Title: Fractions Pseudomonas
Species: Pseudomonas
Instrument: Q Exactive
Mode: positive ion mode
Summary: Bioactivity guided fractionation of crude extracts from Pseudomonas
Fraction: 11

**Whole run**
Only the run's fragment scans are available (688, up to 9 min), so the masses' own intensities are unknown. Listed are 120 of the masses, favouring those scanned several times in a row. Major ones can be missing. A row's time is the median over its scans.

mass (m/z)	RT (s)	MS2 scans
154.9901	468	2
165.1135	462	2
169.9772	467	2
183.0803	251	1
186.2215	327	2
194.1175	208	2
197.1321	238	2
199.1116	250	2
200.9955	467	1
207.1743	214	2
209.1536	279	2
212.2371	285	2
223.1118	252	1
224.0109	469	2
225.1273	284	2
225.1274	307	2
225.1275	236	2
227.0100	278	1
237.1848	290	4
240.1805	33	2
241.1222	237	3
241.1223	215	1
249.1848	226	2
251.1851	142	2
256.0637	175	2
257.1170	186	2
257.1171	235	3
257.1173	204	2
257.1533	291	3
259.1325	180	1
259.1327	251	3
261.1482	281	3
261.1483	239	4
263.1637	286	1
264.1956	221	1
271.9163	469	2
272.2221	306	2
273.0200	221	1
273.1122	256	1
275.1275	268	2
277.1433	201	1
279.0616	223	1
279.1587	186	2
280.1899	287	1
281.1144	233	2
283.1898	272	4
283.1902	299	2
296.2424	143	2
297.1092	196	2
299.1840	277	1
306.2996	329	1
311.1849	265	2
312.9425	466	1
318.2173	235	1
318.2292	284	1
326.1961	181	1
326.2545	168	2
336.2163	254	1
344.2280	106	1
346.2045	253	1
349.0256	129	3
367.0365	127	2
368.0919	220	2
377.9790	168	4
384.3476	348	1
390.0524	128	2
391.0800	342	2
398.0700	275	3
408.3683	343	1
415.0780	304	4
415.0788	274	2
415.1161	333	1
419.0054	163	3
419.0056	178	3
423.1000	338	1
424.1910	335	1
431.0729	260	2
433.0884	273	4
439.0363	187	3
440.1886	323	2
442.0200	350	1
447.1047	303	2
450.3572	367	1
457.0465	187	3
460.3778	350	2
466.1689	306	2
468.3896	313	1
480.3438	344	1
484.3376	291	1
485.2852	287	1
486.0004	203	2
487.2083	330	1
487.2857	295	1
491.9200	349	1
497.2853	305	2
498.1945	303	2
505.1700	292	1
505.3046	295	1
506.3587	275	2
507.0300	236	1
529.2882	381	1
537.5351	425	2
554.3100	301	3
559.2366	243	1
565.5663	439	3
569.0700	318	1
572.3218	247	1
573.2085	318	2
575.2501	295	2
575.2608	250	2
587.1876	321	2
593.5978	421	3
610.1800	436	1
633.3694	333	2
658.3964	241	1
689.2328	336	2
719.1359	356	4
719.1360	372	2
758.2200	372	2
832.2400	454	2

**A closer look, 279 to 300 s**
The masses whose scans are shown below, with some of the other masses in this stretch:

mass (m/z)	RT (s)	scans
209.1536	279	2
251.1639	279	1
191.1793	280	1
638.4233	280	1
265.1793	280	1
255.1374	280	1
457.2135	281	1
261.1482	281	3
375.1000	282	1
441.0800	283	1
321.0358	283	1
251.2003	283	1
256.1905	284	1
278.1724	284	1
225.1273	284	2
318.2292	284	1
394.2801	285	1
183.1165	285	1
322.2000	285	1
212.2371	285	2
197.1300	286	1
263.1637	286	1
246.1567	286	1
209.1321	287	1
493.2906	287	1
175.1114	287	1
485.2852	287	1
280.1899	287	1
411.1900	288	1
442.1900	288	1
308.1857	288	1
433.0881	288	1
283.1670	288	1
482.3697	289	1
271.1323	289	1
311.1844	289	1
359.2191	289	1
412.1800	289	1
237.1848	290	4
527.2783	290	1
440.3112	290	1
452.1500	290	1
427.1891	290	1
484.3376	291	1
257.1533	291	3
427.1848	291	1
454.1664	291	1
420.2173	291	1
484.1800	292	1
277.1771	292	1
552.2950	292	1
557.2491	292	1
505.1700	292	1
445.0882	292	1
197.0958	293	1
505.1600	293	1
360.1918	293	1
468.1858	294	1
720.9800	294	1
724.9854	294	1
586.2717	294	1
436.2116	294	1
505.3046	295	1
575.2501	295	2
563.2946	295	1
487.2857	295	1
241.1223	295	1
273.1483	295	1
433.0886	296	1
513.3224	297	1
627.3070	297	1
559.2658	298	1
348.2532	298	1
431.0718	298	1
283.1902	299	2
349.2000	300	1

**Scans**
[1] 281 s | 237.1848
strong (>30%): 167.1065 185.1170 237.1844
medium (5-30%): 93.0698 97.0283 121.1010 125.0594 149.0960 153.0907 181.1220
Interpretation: The ion is C15H25O2+.
Peak assignments: 93.0698: C7H9+; 97.0283: C5H5O2+; 121.1010: C9H13+; 125.0594: C7H9O2+; 149.0960: C10H13O+; 153.0907: C9H13O2+; 167.1065: C10H15O2+; 181.1220: C11H17O2+; 237.1844: precursor

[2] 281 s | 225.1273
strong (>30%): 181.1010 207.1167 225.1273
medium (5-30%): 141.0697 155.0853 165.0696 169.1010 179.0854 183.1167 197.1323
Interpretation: The ion is C16H17O+.
Peak assignments: 141.0697: C11H9+; 155.0853: C12H11+; 165.0696: C13H9+; 169.1010: C13H13+; 179.0854: C14H11+; 181.1010: C14H13+; 183.1167: C14H15+; 197.1323: C15H17+; 207.1167: C16H15+; 225.1273: precursor

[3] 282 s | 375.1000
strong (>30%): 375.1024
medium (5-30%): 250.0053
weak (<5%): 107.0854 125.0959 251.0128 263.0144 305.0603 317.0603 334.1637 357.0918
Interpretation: Fragments with one fitting formula: 107.0854 C8H11+. Ranked ion formulas (unconfirmed): C21H16ClN4O+ 0.37. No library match.

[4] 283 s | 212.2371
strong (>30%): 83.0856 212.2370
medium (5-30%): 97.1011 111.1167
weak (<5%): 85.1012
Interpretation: The ion is C14H30N+.
Peak assignments: 83.0856: C6H11+; 85.1012: C6H13+; 97.1011: C7H13+; 111.1167: C8H15+; 212.2370: precursor

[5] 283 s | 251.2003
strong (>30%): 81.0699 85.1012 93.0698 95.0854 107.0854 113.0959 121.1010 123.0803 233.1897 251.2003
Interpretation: The ion is C16H27O2+.
Peak assignments: 81.0699: C6H9+; 85.1012: C6H13+; 93.0698: C7H9+; 95.0854: C7H11+; 107.0854: C8H11+; 113.0959: C7H13O+; 121.1010: C9H13+; 123.0803: C8H11O+; 233.1897: C16H25O+; 251.2003: precursor

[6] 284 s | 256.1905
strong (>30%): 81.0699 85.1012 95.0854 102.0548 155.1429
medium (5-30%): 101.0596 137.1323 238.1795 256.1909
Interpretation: Likely formula C14H25NO3 ([M+H]+, ion C14H26NO3+). Class: Carboxylic acids and derivatives.
Possible structures for C14H25NO3 [M+H]+ (probability): C10-homoserine lactone, CCCCCCCCCC(=O)NC1CCOC1=O, p=0.15; not listed, p=0.85
Peak assignments: 81.0699: C6H9+; 85.1012: C6H13+; 95.0854: C7H11+; 101.0596: C5H9O2+; 102.0548: C4H8NO2+; 137.1323: C10H17+; 155.1429: C10H19O+; 238.1795: C14H24NO2+; 256.1909: precursor

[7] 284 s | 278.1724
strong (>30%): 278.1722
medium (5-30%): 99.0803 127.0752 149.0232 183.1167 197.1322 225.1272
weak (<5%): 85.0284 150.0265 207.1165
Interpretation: Elutes with scan 6, and the two masses fit one molecule, C14H25NO3, as [M+H]+ there and [M+Na]+ here. That would make the ion C14H25NNaO3+.

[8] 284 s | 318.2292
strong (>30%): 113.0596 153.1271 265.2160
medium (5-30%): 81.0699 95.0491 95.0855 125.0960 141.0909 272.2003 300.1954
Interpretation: Fragments with one fitting formula: 141.0909 C8H13O2+, 125.0960 C8H13O+, 113.0596 C6H9O2+, 95.0855 C7H11+, 95.0491 C6H7O+, 81.0699 C6H9+. No formula scored well. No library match.

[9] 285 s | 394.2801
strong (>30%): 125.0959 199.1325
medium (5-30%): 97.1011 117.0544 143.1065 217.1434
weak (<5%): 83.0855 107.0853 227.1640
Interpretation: Ranked ion formulas (unconfirmed): C19H40NO7+ 0.88. If right, neutral C19H36O7, [M+NH4]+. If C19H40NO7+: fragment formulas: 217.1434 C11H21O4+, 199.1325 C11H19O3+, 143.1065 C8H15O2+, 125.0959 C8H13O+, 117.0544 C5H9O3+, 97.1011 C7H13+, 83.0855 C6H11+. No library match.

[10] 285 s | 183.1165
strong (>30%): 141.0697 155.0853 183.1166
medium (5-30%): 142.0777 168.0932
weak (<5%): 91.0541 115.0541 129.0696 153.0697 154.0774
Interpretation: The ion is C14H15+.
Peak assignments: 91.0541: C7H7+; 115.0541: C9H7+; 141.0697: C11H9+; 142.0777: C11H10+•; 153.0697: C12H9+; 155.0853: C12H11+; 168.0932: C13H12+•; 183.1166: precursor

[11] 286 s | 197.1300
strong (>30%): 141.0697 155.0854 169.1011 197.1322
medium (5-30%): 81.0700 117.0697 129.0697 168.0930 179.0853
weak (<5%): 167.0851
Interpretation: Fragments with one fitting formula: 117.0697 C9H9+, 81.0700 C6H9+. No formula scored well. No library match.

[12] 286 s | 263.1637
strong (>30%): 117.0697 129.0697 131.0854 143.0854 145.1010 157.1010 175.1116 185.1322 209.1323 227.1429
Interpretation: The ion is C16H23O3+.
Peak assignments: 117.0697: C9H9+; 129.0697: C10H9+; 131.0854: C10H11+; 143.0854: C11H11+; 145.1010: C11H13+; 157.1010: C12H13+; 175.1116: C12H15O+; 185.1322: C14H17+; 209.1323: C16H17+; 227.1429: C16H19O+

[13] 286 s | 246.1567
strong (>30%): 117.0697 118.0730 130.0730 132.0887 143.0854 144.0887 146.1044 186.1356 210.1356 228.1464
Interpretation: Best ion formula, uncertain: C16H21O2+. The selected precursor is its M+1 isotope peak.

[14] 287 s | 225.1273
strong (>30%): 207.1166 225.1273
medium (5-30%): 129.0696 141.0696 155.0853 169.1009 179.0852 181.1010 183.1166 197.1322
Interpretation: The ion is C16H17O+.
Peak assignments: 129.0696: C10H9+; 141.0696: C11H9+; 155.0853: C12H11+; 169.1009: C13H13+; 179.0852: C14H11+; 181.1010: C14H13+; 183.1166: C14H15+; 197.1322: C15H17+; 207.1166: C16H15+; 225.1273: precursor

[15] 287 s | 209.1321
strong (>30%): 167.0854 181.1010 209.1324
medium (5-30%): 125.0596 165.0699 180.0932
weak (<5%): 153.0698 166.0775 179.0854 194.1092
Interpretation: The ion is C16H17+.
Peak assignments: 153.0698: C12H9+; 165.0699: C13H9+; 166.0775: C13H10+•; 167.0854: C13H11+; 179.0854: C14H11+; 180.0932: C14H12+•; 181.1010: C14H13+; 209.1324: precursor

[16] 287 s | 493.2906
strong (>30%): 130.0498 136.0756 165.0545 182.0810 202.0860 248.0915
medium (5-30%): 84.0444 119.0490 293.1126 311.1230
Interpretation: Likely formula C26H40N2O7 ([M+H]+, ion C26H41N2O7+).
Possible structures for C26H40N2O7 [M+H]+ (probability): CCCCCCCCCCCC(=O)NC(CCC(=O)NC(Cc1ccc(O)cc1)C(=O)O)C(=O)O (in silico), p=0.22; not listed, p=0.78
Peak assignments: 84.0444: C4H6NO+; 119.0490: C8H7O+; 130.0498: C5H8NO3+; 136.0756: C8H10NO+; 165.0545: C9H9O3+; 182.0810: C9H12NO3+; 202.0860: C12H12NO2+; 248.0915: C13H14NO4+; 293.1126: C14H17N2O5+; 311.1230: C14H19N2O6+

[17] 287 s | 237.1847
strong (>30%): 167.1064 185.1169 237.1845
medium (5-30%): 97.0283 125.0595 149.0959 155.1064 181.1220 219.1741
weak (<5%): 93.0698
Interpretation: The ion is C15H25O2+.
Peak assignments: 93.0698: C7H9+; 97.0283: C5H5O2+; 125.0595: C7H9O2+; 149.0959: C10H13O+; 155.1064: C9H15O2+; 167.1064: C10H15O2+; 181.1220: C11H17O2+; 219.1741: C15H23O+; 237.1845: precursor

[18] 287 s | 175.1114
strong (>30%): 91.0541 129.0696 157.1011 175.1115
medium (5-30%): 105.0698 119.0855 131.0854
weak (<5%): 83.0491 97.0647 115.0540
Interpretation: The ion is C12H15O+.
Peak assignments: 91.0541: C7H7+; 105.0698: C8H9+; 115.0540: C9H7+; 119.0855: C9H11+; 129.0696: C10H9+; 131.0854: C10H11+; 157.1011: C12H13+; 175.1115: precursor

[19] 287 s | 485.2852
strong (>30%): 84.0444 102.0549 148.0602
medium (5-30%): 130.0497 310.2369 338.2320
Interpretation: Likely formula C24H40N2O8 ([M+H]+, ion C24H41N2O8+). Class: Carboxylic acids and derivatives.
Possible structures for C24H40N2O8 [M+H]+ (probability): CCCCC=CCCCCCCCC(=O)NC(CCC(=O)O)C(=O)NC(CCC(=O)O)C(=O)O (in silico), p=0.10; CCCCCC=CCCCCCCCC(=O)NC(CC(=O)O)C(=O)NC(CCC(=O)O)C(=O)O (in silico), p=0.03; not listed, p=0.87
Peak assignments: 84.0444: C4H6NO+; 102.0549: C4H8NO2+; 130.0497: C5H8NO3+; 148.0602: C5H10NO4+; 310.2369: C18H32NO3+; 338.2320: C19H32NO4+

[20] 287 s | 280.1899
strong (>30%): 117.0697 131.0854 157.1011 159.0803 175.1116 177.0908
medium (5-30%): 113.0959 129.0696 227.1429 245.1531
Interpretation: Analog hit: a known compound | CC(=CC1CCC(C)C2CCC3(C)OC123)C(=O)O | [M+NH4]+ | delta +12.0000 | +C. Ion C16H26NO3+, neutral C16H22O3. The link is tentative.
Peak assignments: 117.0697: C9H9+; 129.0696: C10H9+; 131.0854: C10H11+; 175.1116: C12H15O+; 177.0908: C11H13O2+; 227.1429: C16H19O+; 245.1531: C16H21O2+

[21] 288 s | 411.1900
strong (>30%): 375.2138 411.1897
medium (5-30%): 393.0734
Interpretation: Best ion formula, uncertain: C20H33ClNaO5+.
Peak assignments: 375.2138: C20H32NaO5+; 411.1897: precursor

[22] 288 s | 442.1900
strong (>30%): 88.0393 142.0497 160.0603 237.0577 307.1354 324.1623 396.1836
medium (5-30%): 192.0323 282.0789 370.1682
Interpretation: Likely formula C21H31NO7S ([M+H]+, ion C21H32NO7S+).
Peak assignments: 88.0393: C3H6NO2+; 142.0497: C6H8NO3+; 160.0603: C6H10NO4+; 192.0323: C6H10NO4S+; 237.0577: C12H13O3S+; 282.0789: C13H16NO4S+; 307.1354: C17H23O3S+; 324.1623: C17H26NO3S+; 370.1682: C18H28NO5S+; 396.1836: C20H30NO5S+

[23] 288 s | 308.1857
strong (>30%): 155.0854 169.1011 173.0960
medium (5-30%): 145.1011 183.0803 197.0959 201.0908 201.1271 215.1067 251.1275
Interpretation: Likely formula C17H22O4 ([M+NH4]+, ion C17H26NO4+).
Peak assignments: 145.1011: C11H13+; 155.0854: C12H11+; 169.1011: C13H13+; 173.0960: C12H13O+; 197.0959: C14H13O+; 201.1271: C14H17O+; 215.1067: C14H15O2+; 251.1275: C14H19O4+

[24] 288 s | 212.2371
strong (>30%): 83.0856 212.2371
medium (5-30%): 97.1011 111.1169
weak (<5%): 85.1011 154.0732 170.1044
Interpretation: The ion is C14H30N+.
Peak assignments: 83.0856: C6H11+; 85.1011: C6H13+; 97.1011: C7H13+; 111.1169: C8H15+; 212.2371: precursor

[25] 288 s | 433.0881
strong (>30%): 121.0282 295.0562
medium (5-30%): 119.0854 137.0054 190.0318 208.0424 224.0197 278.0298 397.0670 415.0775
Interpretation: Likely formula C20H20N2O5S2 ([M+H]+, ion C20H21N2O5S2+).
Peak assignments: 119.0854: C9H11+; 121.0282: C7H5O2+; 137.0054: C7H5OS+; 190.0318: C10H8NOS+; 208.0424: C10H10NO2S+; 224.0197: C10H10NOS2+; 278.0298: C13H12NO2S2+; 295.0562: C13H15N2O2S2+; 397.0670: C20H17N2O3S2+; 415.0775: C20H19N2O4S2+

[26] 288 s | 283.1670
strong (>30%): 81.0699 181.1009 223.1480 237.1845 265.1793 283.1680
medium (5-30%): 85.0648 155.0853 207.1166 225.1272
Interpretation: Fragments with one fitting formula: 85.0648 C5H9O+, 81.0699 C6H9+. No formula scored well. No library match.

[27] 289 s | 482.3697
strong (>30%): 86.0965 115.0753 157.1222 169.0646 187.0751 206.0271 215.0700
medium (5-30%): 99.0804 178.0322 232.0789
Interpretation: Best ion formula, uncertain: C24H52NO8+. A better scan would help confirm this.
Peak assignments: 99.0804: C6H11O+; 115.0753: C6H11O2+; 157.1222: C9H17O2+; 169.0646: C12H9O+; 187.0751: C12H11O2+

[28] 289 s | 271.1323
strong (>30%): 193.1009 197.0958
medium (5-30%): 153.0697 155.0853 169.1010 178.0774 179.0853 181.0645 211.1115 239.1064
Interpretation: The ion is C17H19O3+.
Peak assignments: 153.0697: C12H9+; 155.0853: C12H11+; 169.1010: C13H13+; 179.0853: C14H11+; 181.0645: C13H9O+; 193.1009: C15H13+; 197.0958: C14H13O+; 211.1115: C15H15O+; 239.1064: C16H15O2+

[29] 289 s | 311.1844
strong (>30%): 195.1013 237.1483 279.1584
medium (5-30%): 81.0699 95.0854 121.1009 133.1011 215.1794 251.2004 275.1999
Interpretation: Best ion formula, uncertain: C17H27O5+.
Peak assignments: 81.0699: C6H9+; 95.0854: C7H11+; 121.1009: C9H13+; 133.1011: C10H13+; 195.1013: C11H15O3+; 215.1794: C16H23+; 237.1483: C14H21O3+; 279.1584: C16H23O4+

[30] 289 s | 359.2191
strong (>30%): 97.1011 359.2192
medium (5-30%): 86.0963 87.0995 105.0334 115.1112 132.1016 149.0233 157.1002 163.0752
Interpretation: Fragments with one fitting formula: 157.1002 C12H13+, 97.1011 C7H13+, 86.0963 C5H12N+. Possible markers: 86.0963 (leucine or isoleucine immonium). No formula scored well. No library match.

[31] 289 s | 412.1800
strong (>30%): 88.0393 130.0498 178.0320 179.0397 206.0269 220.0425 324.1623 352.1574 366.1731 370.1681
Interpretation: The ion is C20H30NO6S+. Class: Carboxylic acids and derivatives.
Peak assignments: 88.0393: C3H6NO2+; 130.0498: C5H8NO3+; 178.0320: C9H8NOS+; 179.0397: C9H9NOS+•; 206.0269: C10H8NO2S+; 220.0425: C11H10NO2S+; 324.1623: C17H26NO3S+; 352.1574: C18H26NO4S+; 366.1731: C19H28NO4S+; 370.1681: C18H28NO5S+

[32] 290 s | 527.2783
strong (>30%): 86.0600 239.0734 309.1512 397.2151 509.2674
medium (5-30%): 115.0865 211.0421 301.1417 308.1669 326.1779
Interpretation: Best ion formula, uncertain: C26H43N2O7S+.
Peak assignments: 86.0600: C4H8NO+; 115.0865: C5H11N2O+; 211.0421: C10H11O3S+; 239.0734: C12H15O3S+; 308.1669: C17H26NO2S+; 309.1512: C17H25O3S+; 326.1779: C17H28NO3S+; 397.2151: C20H33N2O4S+; 509.2674: C26H41N2O6S+

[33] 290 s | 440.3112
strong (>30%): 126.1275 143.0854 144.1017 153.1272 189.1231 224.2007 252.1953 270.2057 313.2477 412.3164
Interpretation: Best ion formula, uncertain: C23H42N3O5+.
Possible structures for C23H41N3O5 [M+H]+ (probability): Beauveriolide VI, CCCCC(C)C1CC(=O)NC(C(C)C)C(=O)NC(C)C(=O)NC(CC(C)C)C(=O)O1, p=0.14; Beauveriolide V, CCCCC(C)C1CC(=O)NC(C(C)C)C(=O)NC(C)C(=O)NC(C(C)CC)C(=O)O1, p=0.09; CCCCCC(C)C1CC(=O)NC(C(C)C)C(=O)NC(C)C(=O)NC(C(C)C)C(=O)O1 (in silico), p=0.03; not listed, p=0.74
Peak assignments: 126.1275: C8H16N+; 143.0854: C11H11+; 144.1017: C7H14NO2+; 153.1272: C10H17O+; 189.1231: C8H17N2O3+; 224.2007: C14H26NO+; 252.1953: C15H26NO2+; 270.2057: C15H28NO3+; 313.2477: C17H33N2O3+; 412.3164: C22H42N3O4+

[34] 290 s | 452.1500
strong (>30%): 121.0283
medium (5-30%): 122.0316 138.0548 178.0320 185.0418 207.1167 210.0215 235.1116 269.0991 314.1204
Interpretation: Fragments with one fitting formula: 138.0548 C7H8NO2+. Ranked ion formulas (unconfirmed): C20H26N3O7S+ 0.22. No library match.

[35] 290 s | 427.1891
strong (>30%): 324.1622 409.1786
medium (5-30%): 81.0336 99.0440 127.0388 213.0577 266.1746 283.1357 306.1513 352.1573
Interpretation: Likely formula C20H30N2O6S ([M+H]+, ion C20H31N2O6S+).
Peak assignments: 81.0336: C5H5O+; 99.0440: C5H7O2+; 127.0388: C6H7O3+; 213.0577: C10H13O3S+; 266.1746: C15H24NO3+; 283.1357: C15H23O3S+; 306.1513: C17H24NO2S+; 324.1622: C17H26NO3S+; 352.1573: C18H26NO4S+; 409.1786: C20H29N2O5S+

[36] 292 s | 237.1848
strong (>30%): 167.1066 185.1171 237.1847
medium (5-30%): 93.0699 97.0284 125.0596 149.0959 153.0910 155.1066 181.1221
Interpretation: The ion is C15H25O2+.
Peak assignments: 93.0699: C7H9+; 97.0284: C5H5O2+; 125.0596: C7H9O2+; 149.0959: C10H13O+; 153.0910: C9H13O2+; 155.1066: C9H15O2+; 167.1066: C10H15O2+; 181.1221: C11H17O2+; 237.1847: precursor

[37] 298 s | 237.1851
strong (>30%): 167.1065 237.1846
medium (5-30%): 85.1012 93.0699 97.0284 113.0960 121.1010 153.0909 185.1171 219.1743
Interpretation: The ion is C15H25O2+.
Peak assignments: 85.1012: C6H13+; 93.0699: C7H9+; 97.0284: C5H5O2+; 113.0960: C7H13O+; 121.1010: C9H13+; 153.0909: C9H13O2+; 167.1065: C10H15O2+; 219.1743: C15H23O+; 237.1846: precursor

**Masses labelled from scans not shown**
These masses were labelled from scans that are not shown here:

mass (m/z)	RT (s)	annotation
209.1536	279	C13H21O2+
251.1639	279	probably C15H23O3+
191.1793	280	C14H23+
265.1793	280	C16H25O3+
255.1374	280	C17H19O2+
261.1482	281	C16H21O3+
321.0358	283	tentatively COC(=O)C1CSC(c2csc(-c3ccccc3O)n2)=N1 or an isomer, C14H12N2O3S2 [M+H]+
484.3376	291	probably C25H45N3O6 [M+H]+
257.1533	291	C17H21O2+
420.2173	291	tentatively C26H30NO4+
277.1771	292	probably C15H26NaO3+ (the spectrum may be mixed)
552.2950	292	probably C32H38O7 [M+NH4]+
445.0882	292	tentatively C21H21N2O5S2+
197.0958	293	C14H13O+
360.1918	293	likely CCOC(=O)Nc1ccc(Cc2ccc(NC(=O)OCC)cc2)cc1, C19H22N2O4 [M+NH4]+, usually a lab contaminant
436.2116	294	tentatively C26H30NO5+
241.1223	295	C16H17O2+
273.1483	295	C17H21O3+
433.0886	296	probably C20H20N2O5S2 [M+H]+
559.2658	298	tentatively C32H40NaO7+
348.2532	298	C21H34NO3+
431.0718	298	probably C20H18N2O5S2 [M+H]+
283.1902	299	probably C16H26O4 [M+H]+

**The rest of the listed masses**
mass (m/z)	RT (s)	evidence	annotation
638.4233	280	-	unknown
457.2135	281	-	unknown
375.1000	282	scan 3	unknown
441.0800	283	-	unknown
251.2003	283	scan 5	C16H27O2+
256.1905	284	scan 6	probably C14H25NO3 [M+H]+
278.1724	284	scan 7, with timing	probably [M+Na]+ of the molecule that gives 256.1905 (C14H25NO3)
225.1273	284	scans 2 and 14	C16H17O+
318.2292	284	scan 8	unknown
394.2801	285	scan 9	unknown
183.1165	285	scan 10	C14H15+
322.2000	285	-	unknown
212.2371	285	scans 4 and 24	C14H30N+
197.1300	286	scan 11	unknown
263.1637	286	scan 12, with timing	probably [M+H]+ of the molecule that gives 280.1899 (C16H22O3)
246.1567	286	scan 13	perhaps an isotope peak of C16H21O2+
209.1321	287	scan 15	C16H17+
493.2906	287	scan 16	probably C26H40N2O7 [M+H]+
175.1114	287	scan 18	C12H15O+
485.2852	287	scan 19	probably C24H40N2O8 [M+H]+
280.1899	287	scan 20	probably C16H22O3 [M+NH4]+
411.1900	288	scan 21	tentatively C20H33ClNaO5+
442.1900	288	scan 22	probably C21H31NO7S [M+H]+
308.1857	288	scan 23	probably C17H22O4 [M+NH4]+
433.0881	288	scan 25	probably C20H20N2O5S2 [M+H]+
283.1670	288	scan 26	unknown
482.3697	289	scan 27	tentatively C24H52NO8+
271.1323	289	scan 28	C17H19O3+
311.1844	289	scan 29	tentatively C17H27O5+
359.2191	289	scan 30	unknown
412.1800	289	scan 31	C20H30NO6S+
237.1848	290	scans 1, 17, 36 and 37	C15H25O2+
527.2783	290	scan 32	tentatively C26H43N2O7S+
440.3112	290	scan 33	tentatively C23H42N3O5+
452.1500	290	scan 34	unknown
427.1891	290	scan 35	probably C20H30N2O6S [M+H]+
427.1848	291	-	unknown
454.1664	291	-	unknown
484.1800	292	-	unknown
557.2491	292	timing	probably [M+Na]+ of the molecule that gives 552.2950 (C32H38O7)
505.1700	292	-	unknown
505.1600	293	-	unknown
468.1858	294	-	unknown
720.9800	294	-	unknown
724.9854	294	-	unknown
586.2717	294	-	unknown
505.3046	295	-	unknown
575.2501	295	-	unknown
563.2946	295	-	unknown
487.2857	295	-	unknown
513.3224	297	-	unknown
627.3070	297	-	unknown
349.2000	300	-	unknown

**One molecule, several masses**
- At 284 s, 2 masses probably come from one molecule, C14H25NO3: 256.1905 [M+H]+ and 278.1724 [M+Na]+.
- At 287 s, 2 masses probably come from one molecule, C16H22O3: 280.1899 [M+NH4]+ and 263.1637 [M+H]+.
- At 292 s, 2 masses probably come from one molecule, C32H38O7: 552.2950 [M+NH4]+ and 557.2491 [M+Na]+.